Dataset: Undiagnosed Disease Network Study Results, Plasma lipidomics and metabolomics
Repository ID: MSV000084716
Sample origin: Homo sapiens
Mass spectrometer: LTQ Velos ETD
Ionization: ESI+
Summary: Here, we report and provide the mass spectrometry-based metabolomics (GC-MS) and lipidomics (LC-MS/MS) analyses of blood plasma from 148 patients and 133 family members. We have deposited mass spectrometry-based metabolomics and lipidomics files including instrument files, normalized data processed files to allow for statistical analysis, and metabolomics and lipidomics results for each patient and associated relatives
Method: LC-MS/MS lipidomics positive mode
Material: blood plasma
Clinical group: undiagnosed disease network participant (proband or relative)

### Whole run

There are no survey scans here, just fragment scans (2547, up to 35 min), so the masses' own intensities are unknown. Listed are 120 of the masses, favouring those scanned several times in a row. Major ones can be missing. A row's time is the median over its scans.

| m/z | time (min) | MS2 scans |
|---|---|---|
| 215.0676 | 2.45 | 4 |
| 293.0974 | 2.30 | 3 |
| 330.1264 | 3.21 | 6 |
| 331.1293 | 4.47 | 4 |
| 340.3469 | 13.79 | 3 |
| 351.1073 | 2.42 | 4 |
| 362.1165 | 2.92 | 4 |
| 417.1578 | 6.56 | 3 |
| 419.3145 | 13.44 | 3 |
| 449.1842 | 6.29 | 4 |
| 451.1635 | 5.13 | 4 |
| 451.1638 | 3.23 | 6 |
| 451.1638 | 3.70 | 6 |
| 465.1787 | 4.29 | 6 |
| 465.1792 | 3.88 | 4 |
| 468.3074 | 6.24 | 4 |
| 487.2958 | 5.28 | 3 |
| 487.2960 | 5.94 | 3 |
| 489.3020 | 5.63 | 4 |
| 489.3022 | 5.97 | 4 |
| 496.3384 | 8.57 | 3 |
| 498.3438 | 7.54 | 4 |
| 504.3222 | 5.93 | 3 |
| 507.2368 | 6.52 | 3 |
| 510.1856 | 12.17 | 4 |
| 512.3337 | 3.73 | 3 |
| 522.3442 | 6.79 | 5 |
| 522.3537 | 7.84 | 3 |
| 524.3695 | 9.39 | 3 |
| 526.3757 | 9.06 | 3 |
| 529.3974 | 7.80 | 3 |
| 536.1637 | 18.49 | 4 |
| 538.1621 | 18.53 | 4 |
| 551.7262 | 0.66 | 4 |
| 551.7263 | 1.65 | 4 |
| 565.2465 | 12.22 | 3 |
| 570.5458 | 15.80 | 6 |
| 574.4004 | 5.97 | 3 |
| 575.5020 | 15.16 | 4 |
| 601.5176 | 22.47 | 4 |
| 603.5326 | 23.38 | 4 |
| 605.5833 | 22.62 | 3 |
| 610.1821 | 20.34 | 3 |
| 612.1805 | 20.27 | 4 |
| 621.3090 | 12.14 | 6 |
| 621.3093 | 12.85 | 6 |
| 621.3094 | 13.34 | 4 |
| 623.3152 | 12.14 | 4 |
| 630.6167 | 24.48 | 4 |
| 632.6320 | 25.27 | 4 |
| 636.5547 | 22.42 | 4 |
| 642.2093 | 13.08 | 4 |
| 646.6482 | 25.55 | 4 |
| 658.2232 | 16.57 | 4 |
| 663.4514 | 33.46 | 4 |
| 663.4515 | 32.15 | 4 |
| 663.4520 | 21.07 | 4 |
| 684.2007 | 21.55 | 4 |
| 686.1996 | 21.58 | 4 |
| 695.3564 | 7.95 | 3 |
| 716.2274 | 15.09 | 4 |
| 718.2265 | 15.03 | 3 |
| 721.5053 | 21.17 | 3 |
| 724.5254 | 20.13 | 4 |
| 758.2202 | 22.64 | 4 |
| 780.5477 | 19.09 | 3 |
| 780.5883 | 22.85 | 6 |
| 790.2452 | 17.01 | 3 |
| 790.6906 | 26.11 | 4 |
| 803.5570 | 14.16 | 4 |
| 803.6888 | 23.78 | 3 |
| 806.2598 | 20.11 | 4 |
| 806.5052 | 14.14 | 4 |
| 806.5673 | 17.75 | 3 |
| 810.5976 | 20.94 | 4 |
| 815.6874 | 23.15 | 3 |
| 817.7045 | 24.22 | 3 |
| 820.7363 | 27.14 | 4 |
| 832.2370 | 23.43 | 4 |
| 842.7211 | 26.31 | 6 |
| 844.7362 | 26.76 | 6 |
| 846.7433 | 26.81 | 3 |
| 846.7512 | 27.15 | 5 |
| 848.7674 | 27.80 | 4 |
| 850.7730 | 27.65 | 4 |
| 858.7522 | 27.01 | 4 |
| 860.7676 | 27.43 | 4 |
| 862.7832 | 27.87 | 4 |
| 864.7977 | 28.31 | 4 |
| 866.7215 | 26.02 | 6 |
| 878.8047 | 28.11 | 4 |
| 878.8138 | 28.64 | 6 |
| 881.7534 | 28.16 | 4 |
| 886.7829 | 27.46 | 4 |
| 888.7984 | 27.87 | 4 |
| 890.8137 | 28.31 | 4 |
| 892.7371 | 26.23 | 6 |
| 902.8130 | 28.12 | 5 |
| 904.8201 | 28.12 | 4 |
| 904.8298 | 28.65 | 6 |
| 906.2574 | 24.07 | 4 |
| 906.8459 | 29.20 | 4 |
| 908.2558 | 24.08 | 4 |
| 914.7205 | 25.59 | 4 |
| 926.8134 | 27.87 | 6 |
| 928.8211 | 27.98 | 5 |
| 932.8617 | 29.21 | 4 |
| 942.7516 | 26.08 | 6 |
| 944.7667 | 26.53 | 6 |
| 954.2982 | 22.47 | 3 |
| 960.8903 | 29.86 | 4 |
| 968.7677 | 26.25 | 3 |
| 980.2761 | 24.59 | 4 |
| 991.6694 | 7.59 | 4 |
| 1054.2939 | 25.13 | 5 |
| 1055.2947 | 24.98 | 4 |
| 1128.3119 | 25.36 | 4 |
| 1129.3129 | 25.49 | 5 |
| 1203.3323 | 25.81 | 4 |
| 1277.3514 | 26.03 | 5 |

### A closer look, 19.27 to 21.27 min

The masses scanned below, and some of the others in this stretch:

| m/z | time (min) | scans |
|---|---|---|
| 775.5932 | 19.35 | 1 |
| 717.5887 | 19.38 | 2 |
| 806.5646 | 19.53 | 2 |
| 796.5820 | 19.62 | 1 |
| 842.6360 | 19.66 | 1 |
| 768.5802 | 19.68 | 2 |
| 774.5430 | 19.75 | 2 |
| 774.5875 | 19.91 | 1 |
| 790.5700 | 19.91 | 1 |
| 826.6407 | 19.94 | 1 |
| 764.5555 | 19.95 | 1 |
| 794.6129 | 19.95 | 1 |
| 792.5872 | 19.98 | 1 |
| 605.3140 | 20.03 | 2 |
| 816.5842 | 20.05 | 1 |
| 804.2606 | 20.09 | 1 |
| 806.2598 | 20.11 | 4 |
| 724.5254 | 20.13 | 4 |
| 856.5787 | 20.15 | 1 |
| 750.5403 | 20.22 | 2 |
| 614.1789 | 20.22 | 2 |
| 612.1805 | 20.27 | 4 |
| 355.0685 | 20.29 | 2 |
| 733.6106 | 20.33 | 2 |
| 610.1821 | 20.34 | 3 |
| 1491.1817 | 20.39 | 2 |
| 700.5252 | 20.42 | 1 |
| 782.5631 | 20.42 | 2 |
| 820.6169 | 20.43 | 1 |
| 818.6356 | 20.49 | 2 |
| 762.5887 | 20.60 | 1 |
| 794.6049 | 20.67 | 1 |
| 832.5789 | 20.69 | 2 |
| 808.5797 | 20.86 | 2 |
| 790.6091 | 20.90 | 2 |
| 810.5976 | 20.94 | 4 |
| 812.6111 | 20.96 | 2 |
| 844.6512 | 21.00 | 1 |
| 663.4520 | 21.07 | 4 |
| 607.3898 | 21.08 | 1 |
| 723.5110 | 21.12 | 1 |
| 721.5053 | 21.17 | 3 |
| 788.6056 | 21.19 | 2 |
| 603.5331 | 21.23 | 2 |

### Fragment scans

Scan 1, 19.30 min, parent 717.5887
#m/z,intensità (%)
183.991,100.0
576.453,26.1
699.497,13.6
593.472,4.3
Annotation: Ion formula probably C40H82N2O6P+. (p = 0.52).
Peak formulas, by exact mass: 183.991 = C7H5O4P+•

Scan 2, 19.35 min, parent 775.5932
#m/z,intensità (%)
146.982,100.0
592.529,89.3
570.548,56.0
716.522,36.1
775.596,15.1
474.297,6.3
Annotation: Ion formula probably C42H84N2O8P+. (p = 0.80). Likely class: Glycerophospholipids. A better scan would help confirm this.
Peak formulas, by exact mass: 775.596 = C42H84N2O8P+ precursor | 716.522 = C39H75NO8P+ | 592.529 = C37H70NO4+ | 474.297 = C24H45NO6P+

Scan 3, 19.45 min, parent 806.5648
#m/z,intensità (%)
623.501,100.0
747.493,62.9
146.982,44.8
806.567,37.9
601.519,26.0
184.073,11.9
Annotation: Probably PC 36:3, C44H82NO8P, as [M+Na]+. (p = 0.84).
Peak formulas, by exact mass: 806.567 = C44H82NNaO8P+ precursor | 747.493 = C41H73NaO8P+ | 601.519 = C39H69O4+ | 146.982 = C2H5NaO4P+

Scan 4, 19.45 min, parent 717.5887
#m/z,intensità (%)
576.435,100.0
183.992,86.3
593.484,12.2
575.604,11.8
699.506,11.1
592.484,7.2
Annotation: Ion formula probably C40H82N2O6P+.

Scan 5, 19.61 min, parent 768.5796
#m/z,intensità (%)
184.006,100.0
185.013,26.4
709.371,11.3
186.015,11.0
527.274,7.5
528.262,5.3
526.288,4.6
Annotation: Ion formula probably C44H81NO7P+. The selected precursor is its M+2 isotope peak. (p = 0.65)

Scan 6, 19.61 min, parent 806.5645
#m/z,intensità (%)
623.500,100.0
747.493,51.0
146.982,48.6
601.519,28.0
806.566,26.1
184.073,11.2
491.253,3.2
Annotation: Probably PC 36:3, C44H82NO8P, as [M+Na]+. (p = 0.84).
Peak formulas, by exact mass: 806.566 = C44H82NNaO8P+ precursor | 747.493 = C41H73NaO8P+ | 601.519 = C39H69O4+ | 146.982 = C2H5NaO4P+

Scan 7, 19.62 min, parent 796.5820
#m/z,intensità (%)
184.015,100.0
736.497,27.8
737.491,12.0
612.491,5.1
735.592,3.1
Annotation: C45H83NO8P+; most likely C45H82NO8P as [M+H]+. No structure assigned. (p = 0.85). Likely class: Glycerophospholipids.
Peak formulas, by exact mass: 184.015 = C7H7NO3P+

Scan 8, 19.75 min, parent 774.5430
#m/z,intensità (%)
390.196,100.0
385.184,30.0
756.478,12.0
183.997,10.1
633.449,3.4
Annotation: Composition C45H77NO7P+; not identified further. (p = 0.97) Likely class: Glycerophospholipids. A better scan would help confirm this.

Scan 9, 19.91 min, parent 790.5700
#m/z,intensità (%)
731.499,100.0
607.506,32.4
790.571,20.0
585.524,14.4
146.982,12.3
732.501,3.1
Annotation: C44H82NNaO7P+; most likely C44H82NO7P as [M+Na]+. No structure assigned. (p = 0.77). Likely class: Glycerophospholipids.
Peak formulas, by exact mass: 790.571 = C44H82NNaO7P+ precursor | 731.499 = C41H73NaO7P+ | 585.524 = C39H69O3+ | 146.982 = C2H5NaO4P+

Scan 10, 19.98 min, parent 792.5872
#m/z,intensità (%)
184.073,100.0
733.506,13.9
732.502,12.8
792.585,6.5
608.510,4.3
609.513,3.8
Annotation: Probably PC O-38:6, C46H82NO7P, as [M+H]+. (p = 0.90).
Peak formulas, by exact mass: 792.585 = C46H83NO7P+ precursor | 184.073 = C5H15NO4P+

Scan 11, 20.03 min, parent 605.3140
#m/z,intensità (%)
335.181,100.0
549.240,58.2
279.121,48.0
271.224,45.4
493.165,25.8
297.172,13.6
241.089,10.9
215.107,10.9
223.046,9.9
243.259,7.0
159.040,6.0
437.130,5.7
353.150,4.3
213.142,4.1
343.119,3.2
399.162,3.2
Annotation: Composition C33H51O6P2+; not identified further. A better scan would help confirm this. Much of the strong signal is not assigned to this ion.

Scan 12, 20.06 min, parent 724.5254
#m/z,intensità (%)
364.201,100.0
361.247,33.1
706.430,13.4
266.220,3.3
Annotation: Composition C41H75NO7P+; not identified further. (p = 0.98) Likely class: Glycerophospholipids. A better scan would help confirm this.

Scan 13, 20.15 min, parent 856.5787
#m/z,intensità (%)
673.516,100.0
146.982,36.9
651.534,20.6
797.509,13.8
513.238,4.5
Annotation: A weak lead: PC 40:6, C48H84NO8P, [M+Na]+. (p = 0.61).
Peak formulas, by exact mass: 797.509 = C45H75NaO8P+ | 651.534 = C43H71O4+ | 513.238 = C27H39NaO6P+ | 146.982 = C2H5NaO4P+

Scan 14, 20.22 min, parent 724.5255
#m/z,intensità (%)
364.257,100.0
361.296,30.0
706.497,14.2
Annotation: Composition C41H75NO7P+; not identified further. A better scan would help confirm this.

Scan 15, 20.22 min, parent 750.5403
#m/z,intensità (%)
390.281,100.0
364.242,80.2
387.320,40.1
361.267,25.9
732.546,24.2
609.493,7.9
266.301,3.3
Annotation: Ion formula probably C43H77NO7P+. A better scan would help confirm this.

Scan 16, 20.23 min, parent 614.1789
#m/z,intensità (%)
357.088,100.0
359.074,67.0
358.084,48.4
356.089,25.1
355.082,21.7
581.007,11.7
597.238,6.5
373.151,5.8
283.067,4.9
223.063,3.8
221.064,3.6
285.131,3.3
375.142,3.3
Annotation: Tentative formulas, best first: C29H32N3O10S+, score 0.08.

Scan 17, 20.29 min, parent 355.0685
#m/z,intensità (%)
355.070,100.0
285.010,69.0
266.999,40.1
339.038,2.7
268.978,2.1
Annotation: Likely siloxane background ion. (p = 0.95)

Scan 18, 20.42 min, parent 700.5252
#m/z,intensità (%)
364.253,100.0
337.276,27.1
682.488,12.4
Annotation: Composition C39H75NO7P+; not identified further. (p = 0.99). Likely class: Glycerophospholipids.
Peak formulas, by exact mass: 337.276 = C24H35N+•

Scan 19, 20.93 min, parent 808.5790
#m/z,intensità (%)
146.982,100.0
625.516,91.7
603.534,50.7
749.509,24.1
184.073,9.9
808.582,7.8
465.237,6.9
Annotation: C44H84NNaO8P+; most likely C44H84NO8P as [M+Na]+. No structure assigned. (p = 0.70). Likely class: Glycerophospholipids.
Peak formulas, by exact mass: 808.582 = C44H84NNaO8P+ precursor | 749.509 = C41H75NaO8P+ | 603.534 = C39H71O4+ | 465.237 = C23H39NaO6P+ | 146.982 = C2H5NaO4P+

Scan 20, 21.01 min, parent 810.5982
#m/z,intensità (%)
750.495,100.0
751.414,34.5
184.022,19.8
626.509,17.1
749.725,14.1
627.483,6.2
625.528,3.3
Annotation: Composition C46H85NO8P+; not identified further. A better scan would help confirm this. Much of the strong signal is not assigned to this ion.

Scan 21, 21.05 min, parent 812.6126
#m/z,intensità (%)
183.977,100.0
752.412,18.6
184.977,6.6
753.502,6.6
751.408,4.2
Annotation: Ion formula probably C46H87NO8P+. (p = 0.53)

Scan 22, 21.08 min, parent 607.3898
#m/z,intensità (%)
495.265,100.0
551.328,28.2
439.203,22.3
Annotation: C38H56O4P+; most likely C38H55O4P as [M+H]+. No structure assigned. (p = 0.88). Likely class: Organic phosphoric acids and derivatives.
Possible structures for C38H55O4P [M+H]+ (probability): 0.16 CC(C)(C)c1ccc(OP(=O)(Oc2ccc(C(C)(C)C)cc2C(C)(C)C)Oc2ccc(C(C)(C)C)cc2C(C)(C)C)cc1 (in silico) | 0.04 (2-tert-butylphenyl) bis(2,4-ditert-butylphenyl) phosphate, CC(C)(C)c1ccc(OP(=O)(Oc2ccccc2C(C)(C)C)Oc2ccc(C(C)(C)C)cc2C(C)(C)C)c(C(C)(C)C)c1 | 0.80 none of these
Peak formulas, by exact mass: 551.328 = C34H48O4P+ | 495.265 = C30H40O4P+ | 439.203 = C26H32O4P+

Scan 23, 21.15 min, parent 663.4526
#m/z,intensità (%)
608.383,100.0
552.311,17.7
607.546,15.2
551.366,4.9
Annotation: Composition C42H64O4P+; not identified further. A better scan would help confirm this. Much of the strong signal is not assigned to this ion.

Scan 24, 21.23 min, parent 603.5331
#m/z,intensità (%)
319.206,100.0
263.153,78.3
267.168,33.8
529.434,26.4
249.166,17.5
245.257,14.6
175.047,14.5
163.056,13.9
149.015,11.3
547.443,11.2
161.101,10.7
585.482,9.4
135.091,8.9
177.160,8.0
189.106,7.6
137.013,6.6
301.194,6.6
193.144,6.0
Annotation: Composition C39H71O4+; not identified further. A better scan would help confirm this.

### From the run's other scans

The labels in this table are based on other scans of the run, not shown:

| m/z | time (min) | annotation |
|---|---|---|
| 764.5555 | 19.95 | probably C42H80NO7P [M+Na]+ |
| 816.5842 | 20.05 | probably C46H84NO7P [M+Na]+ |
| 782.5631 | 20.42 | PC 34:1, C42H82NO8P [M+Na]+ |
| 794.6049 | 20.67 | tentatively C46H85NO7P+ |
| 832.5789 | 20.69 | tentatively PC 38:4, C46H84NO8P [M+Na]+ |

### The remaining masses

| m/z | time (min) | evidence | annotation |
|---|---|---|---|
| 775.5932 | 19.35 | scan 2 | tentatively C42H84N2O8P+ |
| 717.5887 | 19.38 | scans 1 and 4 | tentatively C40H82N2O6P+ |
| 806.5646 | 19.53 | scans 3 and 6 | likely PC 36:3, C44H82NO8P [M+Na]+ |
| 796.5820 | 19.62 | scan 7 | probably C45H82NO8P [M+H]+ |
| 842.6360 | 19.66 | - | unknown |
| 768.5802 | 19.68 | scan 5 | perhaps an isotope peak of C44H81NO7P+ |
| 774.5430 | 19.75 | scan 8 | probably C45H77NO7P+ |
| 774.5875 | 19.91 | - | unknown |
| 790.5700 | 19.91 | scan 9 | probably C44H82NO7P [M+Na]+ |
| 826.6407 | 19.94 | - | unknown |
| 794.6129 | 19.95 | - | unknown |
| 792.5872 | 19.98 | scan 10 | likely PC O-38:6, C46H82NO7P [M+H]+ |
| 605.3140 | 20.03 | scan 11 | probably C33H51O6P2+ (the spectrum may be mixed) |
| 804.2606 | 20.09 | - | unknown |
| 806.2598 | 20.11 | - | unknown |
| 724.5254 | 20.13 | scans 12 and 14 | probably C41H75NO7P+ |
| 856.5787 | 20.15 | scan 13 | tentatively PC 40:6, C48H84NO8P [M+Na]+ |
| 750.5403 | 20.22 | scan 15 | tentatively C43H77NO7P+ |
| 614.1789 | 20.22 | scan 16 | unknown |
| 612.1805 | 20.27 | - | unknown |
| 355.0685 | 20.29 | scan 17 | probably a siloxane background ion |
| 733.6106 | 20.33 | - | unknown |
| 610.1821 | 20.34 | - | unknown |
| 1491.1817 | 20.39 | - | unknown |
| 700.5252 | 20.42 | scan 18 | C39H75NO7P+ |
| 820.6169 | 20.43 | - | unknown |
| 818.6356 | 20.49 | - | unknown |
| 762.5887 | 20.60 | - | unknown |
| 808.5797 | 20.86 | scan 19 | probably C44H84NO8P [M+Na]+ |
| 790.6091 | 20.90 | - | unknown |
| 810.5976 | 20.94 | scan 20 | probably C46H85NO8P+ (the spectrum may be mixed) |
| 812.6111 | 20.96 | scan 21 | tentatively C46H87NO8P+ |
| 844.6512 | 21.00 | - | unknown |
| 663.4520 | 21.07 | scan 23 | probably C42H64O4P+ (the spectrum may be mixed) |
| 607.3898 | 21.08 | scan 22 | probably C38H55O4P [M+H]+ |
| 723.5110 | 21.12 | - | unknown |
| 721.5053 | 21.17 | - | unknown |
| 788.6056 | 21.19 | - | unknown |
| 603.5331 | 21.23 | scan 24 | probably C39H71O4+ |